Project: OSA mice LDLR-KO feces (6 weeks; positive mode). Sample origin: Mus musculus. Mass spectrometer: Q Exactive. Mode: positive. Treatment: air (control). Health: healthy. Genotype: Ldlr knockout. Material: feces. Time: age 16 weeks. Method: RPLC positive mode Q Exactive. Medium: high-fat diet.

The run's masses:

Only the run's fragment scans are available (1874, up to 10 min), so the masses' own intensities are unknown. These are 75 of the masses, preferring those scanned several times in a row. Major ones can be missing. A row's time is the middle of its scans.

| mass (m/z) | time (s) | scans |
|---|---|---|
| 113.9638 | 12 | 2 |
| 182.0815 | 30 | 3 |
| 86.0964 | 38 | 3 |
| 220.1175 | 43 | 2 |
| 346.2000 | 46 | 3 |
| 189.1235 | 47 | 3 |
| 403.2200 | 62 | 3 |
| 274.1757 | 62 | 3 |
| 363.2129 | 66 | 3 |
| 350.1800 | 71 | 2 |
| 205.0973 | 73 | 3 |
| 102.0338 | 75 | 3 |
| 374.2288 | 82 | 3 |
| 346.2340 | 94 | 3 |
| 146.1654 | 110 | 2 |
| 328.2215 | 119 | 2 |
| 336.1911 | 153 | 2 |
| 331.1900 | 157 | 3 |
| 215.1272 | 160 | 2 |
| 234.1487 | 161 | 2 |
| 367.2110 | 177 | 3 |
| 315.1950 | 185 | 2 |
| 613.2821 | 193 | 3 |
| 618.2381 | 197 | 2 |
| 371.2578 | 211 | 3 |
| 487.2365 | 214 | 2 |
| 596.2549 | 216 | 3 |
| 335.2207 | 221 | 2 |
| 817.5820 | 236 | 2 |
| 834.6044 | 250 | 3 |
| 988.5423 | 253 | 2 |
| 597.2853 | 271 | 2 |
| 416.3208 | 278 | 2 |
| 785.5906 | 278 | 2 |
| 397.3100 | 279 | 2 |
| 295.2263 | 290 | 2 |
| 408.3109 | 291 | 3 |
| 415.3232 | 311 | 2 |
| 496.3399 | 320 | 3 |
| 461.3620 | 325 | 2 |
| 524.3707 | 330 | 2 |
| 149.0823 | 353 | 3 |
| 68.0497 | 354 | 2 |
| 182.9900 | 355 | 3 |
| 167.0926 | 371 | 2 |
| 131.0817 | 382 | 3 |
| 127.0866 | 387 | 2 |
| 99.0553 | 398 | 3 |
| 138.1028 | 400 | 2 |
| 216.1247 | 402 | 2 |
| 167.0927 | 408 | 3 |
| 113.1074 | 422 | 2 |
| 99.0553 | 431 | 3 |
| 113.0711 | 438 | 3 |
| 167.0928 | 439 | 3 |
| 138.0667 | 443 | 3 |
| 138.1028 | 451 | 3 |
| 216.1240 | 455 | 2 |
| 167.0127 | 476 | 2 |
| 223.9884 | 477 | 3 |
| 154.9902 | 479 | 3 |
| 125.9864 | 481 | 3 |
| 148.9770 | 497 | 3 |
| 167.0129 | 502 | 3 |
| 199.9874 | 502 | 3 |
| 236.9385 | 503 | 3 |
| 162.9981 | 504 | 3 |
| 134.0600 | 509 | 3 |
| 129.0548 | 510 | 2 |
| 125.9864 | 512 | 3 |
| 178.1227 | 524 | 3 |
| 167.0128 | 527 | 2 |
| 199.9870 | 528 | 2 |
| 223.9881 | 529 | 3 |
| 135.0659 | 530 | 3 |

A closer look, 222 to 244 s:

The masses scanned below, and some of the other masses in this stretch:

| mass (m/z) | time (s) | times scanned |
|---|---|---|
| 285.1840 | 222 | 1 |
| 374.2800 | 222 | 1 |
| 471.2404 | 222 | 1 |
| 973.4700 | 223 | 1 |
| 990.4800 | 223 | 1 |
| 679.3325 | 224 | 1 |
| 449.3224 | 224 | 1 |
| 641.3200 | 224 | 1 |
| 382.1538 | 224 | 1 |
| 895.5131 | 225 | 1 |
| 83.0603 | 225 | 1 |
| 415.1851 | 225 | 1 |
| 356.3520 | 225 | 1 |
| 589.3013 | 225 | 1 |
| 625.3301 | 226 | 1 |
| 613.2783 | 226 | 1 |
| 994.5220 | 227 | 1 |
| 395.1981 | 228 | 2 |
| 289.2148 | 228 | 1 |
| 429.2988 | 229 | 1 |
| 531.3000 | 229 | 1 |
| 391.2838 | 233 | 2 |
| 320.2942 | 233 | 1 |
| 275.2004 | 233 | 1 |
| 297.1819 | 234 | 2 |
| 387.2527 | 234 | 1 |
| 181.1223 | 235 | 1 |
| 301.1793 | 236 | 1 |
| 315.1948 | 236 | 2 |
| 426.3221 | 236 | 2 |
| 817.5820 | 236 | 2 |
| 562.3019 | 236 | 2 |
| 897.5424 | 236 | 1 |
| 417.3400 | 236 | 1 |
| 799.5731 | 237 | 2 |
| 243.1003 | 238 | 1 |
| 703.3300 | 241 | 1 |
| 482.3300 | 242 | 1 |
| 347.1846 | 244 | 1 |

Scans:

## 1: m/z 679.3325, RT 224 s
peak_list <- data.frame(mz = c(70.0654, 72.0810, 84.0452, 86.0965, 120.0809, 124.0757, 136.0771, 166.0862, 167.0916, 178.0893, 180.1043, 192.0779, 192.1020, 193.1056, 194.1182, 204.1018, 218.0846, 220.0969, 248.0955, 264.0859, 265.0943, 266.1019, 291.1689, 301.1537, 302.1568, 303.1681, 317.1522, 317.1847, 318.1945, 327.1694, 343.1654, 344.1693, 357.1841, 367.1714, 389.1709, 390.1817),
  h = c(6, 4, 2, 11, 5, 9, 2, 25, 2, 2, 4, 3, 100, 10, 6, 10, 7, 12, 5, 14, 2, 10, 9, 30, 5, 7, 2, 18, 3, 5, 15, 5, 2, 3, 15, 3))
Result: Small ions: 120.0809 C8H10N+, 86.0965 C5H12N+, 70.0654 C4H8N+.

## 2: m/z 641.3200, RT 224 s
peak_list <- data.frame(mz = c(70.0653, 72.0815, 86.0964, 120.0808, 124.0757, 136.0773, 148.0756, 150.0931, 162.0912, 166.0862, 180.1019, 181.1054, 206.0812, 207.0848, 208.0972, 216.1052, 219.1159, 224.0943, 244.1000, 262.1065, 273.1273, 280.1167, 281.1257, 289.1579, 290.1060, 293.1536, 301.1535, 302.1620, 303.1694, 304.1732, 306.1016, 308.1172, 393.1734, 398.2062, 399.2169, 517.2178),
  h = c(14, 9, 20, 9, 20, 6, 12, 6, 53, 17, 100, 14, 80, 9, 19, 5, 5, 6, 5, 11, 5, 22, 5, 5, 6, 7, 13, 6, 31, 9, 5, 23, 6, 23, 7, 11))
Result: Small ions: 120.0808 C8H10N+, 86.0964 C5H12N+, 72.0815 C4H10N+, 70.0653 C4H8N+.

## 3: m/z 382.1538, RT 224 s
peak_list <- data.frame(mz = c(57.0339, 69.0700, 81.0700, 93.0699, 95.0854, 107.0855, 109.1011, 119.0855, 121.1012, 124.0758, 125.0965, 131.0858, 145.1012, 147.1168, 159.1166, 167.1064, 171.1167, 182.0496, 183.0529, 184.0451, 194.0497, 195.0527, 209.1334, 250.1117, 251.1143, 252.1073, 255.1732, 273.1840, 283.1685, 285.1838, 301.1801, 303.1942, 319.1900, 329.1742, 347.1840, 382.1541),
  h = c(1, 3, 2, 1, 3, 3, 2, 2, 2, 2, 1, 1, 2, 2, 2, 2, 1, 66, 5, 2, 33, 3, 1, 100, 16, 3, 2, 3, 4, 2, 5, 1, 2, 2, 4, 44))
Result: Losses from the precursor: C5H8O4 to 250.1117. [M+H]+ of C16H23N5O4S, probably CSc1nc(NCC=C(C)C)c2ncn(C3OC(CO)C(O)C3O)c2n1. Estimated probability 0.74. Class: Purine nucleosides.
Candidates for C16H23N5O4S [M+H]+, with the chance of each:
CSc1nc(NCC=C(C)C)c2ncn(C3OC(CO)C(O)C3O)c2n1 0.74
not listed 0.26

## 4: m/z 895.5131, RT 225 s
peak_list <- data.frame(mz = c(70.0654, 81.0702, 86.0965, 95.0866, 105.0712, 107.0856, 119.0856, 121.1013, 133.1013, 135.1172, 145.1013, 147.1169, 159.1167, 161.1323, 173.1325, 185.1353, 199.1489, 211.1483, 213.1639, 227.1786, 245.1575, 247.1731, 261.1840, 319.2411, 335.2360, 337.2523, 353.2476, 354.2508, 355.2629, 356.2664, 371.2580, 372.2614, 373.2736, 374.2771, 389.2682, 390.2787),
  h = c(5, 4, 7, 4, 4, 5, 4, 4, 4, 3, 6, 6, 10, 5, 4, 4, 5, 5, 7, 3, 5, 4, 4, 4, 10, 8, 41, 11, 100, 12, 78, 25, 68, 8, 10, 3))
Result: Small ions: 159.1167 C12H15+, 147.1169 C11H15+, 145.1013 C11H13+, 86.0965 C5H12N+.

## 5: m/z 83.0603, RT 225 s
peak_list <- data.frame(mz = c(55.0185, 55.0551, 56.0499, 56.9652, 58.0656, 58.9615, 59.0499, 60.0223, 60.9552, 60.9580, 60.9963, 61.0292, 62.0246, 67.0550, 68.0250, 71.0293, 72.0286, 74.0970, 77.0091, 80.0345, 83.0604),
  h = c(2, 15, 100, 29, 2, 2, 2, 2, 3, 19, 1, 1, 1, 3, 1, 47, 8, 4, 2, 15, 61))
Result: Losses from the precursor: HCN to 56.0499. Composition C4H7N2+; not identified further. This scan alone may not settle the call.

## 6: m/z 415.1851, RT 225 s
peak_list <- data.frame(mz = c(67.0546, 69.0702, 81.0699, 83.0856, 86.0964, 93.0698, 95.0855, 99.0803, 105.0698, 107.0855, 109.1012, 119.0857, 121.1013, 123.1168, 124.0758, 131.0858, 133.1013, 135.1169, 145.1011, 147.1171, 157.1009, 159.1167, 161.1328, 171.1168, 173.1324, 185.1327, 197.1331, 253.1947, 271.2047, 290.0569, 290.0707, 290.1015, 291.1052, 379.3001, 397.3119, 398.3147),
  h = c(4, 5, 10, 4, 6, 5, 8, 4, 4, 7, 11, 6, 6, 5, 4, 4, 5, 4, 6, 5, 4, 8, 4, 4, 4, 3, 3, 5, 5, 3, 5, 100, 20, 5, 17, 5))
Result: Small ions: 159.1167 C12H15+, 109.1012 C8H13+, 107.0855 C8H11+, 95.0855 C7H11+, 81.0699 C6H9+. Ranked ion formulas (unconfirmed): C22H27N2O6+, score 0.10.

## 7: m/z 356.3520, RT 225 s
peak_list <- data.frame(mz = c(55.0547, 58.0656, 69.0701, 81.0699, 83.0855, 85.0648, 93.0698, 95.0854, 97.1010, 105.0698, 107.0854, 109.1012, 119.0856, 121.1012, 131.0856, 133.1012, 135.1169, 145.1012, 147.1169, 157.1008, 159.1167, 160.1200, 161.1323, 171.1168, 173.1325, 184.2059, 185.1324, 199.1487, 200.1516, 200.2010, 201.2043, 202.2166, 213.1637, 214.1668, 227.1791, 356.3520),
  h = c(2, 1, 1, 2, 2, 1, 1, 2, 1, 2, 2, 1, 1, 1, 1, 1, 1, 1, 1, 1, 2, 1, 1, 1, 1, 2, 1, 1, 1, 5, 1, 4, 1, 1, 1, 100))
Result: Tentative composition C22H46NO2+. Estimated probability 0.71.

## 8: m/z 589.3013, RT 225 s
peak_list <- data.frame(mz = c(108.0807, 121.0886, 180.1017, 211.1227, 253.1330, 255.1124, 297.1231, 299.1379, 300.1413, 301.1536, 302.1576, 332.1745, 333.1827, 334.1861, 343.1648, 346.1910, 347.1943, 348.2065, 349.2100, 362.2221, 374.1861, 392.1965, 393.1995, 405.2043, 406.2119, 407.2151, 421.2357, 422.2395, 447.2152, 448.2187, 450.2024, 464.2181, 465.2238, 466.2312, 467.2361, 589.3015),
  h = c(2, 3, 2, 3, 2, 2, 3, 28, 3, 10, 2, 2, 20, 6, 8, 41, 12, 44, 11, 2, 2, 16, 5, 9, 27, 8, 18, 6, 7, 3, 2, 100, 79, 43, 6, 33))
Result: Likely formula C33H40N4O6 ([M+H]+, ion C33H41N4O6+). Estimated probability 0.86. Class: Tetrapyrroles and derivatives.
Candidates for C33H40N4O6 [M+H]+, with the chance of each:
CC=C1C(=CC2=NC(=Cc3[nH]c(CC4NC(=O)C(CC)=C4C)c(C)c3CCC(=O)O)C(CCC(=O)O)=C2C)NC(=O)C1C (in silico) 0.13
not listed 0.87

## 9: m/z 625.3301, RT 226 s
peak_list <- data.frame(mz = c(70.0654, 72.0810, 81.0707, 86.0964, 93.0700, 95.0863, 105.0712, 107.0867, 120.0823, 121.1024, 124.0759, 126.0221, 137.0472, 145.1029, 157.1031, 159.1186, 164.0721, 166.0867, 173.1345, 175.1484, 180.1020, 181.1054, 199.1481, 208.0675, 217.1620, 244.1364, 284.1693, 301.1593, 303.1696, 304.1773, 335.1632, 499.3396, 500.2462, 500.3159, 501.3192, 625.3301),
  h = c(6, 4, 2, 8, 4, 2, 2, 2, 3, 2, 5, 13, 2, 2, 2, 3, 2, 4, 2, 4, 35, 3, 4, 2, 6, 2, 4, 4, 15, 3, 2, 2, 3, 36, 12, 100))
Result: Small ions: 95.0863 C7H11+, 93.0700 C7H9+, 86.0964 C5H12N+, 72.0810 C4H10N+, 70.0654 C4H8N+. Ranked ion formulas (unconfirmed): C35H49N2O6S+, score 0.09.

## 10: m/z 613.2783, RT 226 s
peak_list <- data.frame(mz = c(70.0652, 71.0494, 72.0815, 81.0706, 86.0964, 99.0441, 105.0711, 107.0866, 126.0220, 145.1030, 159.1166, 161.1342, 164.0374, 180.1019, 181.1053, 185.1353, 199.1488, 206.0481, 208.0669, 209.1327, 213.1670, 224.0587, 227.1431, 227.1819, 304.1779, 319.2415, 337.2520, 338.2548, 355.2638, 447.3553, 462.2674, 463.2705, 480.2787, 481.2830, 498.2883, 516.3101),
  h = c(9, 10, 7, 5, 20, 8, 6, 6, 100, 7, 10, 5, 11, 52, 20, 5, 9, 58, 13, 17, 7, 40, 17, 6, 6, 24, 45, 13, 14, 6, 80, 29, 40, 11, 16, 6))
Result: Tentative composition C26H49N2O10S2+. Estimated probability 0.59.

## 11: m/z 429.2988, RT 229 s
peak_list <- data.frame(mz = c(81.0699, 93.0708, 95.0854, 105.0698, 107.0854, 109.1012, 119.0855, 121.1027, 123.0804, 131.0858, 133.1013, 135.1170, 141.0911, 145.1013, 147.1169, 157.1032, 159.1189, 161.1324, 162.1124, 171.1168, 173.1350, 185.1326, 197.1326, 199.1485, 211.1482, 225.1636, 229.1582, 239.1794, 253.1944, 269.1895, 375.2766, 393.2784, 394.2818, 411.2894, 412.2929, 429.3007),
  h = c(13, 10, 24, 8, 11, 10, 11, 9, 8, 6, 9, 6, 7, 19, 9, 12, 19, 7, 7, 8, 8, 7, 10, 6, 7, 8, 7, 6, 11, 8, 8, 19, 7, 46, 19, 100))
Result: Losses from the precursor: H2O to 411.2894, 2 H2O to 393.2784. Small ions: 145.1013 C11H13+, 119.0855 C9H11+, 107.0854 C8H11+, 95.0854 C7H11+, 81.0699 C6H9+.

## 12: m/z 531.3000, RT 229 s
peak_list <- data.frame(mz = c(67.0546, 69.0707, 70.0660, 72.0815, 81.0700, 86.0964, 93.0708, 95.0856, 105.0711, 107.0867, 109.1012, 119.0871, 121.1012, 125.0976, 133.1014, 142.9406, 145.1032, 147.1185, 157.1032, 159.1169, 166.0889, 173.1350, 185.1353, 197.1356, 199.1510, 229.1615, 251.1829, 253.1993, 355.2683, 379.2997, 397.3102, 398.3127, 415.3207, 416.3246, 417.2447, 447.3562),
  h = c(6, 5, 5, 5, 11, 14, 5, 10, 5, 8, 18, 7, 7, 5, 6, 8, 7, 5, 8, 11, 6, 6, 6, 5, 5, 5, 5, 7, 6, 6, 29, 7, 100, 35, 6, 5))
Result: Small ions: 159.1169 C12H15+, 109.1012 C8H13+, 95.0856 C7H11+, 86.0964 C5H12N+, 81.0700 C6H9+.

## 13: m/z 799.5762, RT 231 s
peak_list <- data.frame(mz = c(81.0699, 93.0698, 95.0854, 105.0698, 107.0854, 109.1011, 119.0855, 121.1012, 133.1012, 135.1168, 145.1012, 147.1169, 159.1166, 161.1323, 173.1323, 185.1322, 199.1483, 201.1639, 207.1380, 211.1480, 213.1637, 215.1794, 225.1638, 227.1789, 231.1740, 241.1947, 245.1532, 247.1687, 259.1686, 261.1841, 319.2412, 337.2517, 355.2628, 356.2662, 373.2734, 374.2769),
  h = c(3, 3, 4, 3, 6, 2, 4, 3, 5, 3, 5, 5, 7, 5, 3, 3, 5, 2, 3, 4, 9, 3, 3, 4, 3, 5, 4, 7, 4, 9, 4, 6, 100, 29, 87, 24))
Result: Tentative composition C48H79O9+. This ion alone may not settle the call. Estimated probability 0.79.

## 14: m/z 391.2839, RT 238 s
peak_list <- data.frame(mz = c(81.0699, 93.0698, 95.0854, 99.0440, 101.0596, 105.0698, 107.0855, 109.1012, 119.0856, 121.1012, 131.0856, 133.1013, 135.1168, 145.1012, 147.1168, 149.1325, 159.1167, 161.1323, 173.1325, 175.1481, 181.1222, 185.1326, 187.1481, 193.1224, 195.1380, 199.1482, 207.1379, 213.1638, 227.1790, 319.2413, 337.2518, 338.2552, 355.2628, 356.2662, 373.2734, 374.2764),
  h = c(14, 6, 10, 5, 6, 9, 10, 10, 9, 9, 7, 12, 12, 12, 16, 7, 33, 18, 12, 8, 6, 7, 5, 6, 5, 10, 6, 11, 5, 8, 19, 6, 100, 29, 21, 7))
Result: Losses from the precursor: H2O to 373.2734, 2 H2O to 355.2628, 3 H2O to 337.2518. Likely cholic acid, CC(CCC(=O)O)C1CCC2C3C(O)CC4CC(O)CCC4(C)C3CC(O)C12C or a close isomer (C24H40O5, [M+H-H2O]+). Estimated probability 0.74. Class: Steroids and steroid derivatives.
Candidates, with the chance of each:
cholic acid, CC(CCC(=O)O)C1CCC2C3C(O)CC4CC(O)CCC4(C)C3CC(O)C12C as [M+H-H2O]+ 0.35
CC(CCC(=O)O)C1CCC2C3CCC4CC(O)CCC4(C)C34OC4CC12C as [M+H]+ 0.04
3beta-Hydroxy-11-oxo-5beta-cholan-24-oic Acid, CC(CCC(=O)O)C1CCC2C3CCC4CC(O)CCC4(C)C3C(=O)CC12C as [M+H]+ 0.04
CC(CCC(=O)O)C1CCC2C3C(O)CC4CC(O)CCC4(C)C3C(O)CC12C as [M+H-H2O]+ 0.04
3alpha,12alpha,15alpha-Trihydroxy-5beta-cholan-24-oic Acid, CC(CCC(=O)O)C1CC(O)C2C3CCC4CC(O)CCC4(C)C3CC(O)C12C as [M+H-H2O]+ 0.04
not listed 0.49

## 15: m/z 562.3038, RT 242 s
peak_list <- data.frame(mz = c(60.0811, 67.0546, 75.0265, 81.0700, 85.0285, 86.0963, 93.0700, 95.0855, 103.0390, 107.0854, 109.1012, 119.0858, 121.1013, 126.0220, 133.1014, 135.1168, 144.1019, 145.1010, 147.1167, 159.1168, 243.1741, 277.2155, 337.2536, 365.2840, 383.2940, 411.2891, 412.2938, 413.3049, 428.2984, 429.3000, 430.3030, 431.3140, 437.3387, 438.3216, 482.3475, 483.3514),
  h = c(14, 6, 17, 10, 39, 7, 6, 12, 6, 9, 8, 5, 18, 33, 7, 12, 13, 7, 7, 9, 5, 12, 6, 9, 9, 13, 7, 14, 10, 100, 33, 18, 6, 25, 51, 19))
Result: Losses from the precursor: SO3 to 482.3475. Tentative composition C27H48NO9S+. This scan alone may not settle the call. Estimated probability 0.80.

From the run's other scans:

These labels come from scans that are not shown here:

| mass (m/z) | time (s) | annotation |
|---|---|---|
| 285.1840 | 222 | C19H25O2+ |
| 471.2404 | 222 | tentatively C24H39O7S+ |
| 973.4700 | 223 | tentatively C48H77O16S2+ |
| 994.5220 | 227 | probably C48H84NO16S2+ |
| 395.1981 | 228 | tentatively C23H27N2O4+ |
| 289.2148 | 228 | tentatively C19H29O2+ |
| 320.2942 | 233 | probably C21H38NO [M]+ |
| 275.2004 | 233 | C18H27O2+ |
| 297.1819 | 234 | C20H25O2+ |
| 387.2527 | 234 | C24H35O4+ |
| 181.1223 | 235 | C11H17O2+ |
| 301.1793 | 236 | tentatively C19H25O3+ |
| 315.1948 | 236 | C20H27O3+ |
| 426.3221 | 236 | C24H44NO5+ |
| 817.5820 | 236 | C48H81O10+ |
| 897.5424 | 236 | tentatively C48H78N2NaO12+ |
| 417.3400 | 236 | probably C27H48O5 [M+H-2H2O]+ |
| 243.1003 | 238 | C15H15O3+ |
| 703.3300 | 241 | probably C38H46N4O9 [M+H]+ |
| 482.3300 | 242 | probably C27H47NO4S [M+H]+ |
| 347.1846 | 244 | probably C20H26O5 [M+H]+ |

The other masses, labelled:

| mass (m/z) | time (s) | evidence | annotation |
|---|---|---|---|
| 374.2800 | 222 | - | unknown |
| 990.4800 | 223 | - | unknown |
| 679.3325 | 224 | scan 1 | unknown |
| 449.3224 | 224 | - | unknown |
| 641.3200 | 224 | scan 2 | unknown |
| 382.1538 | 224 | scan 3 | likely CSc1nc(NCC=C(C)C)c2ncn(C3OC(CO)C(O)C3O)c2n1, C16H23N5O4S [M+H]+ |
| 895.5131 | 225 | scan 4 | unknown |
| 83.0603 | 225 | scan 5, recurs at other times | probably C4H7N2+ (perhaps background, or a peak's tail) |
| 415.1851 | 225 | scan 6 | unknown |
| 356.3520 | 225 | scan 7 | tentatively C22H46NO2+ |
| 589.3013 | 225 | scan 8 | probably C33H40N4O6 [M+H]+ |
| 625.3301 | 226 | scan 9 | unknown |
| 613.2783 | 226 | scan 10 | tentatively C26H49N2O10S2+ |
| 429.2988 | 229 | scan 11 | unknown |
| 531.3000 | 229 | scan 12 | unknown |
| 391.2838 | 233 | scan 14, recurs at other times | likely cholic acid or an isomer, C24H40O5 [M+H-H2O]+ (perhaps background, or a peak's tail) |
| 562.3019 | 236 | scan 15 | tentatively C27H48NO9S+ |
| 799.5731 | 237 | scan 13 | tentatively C48H79O9+ |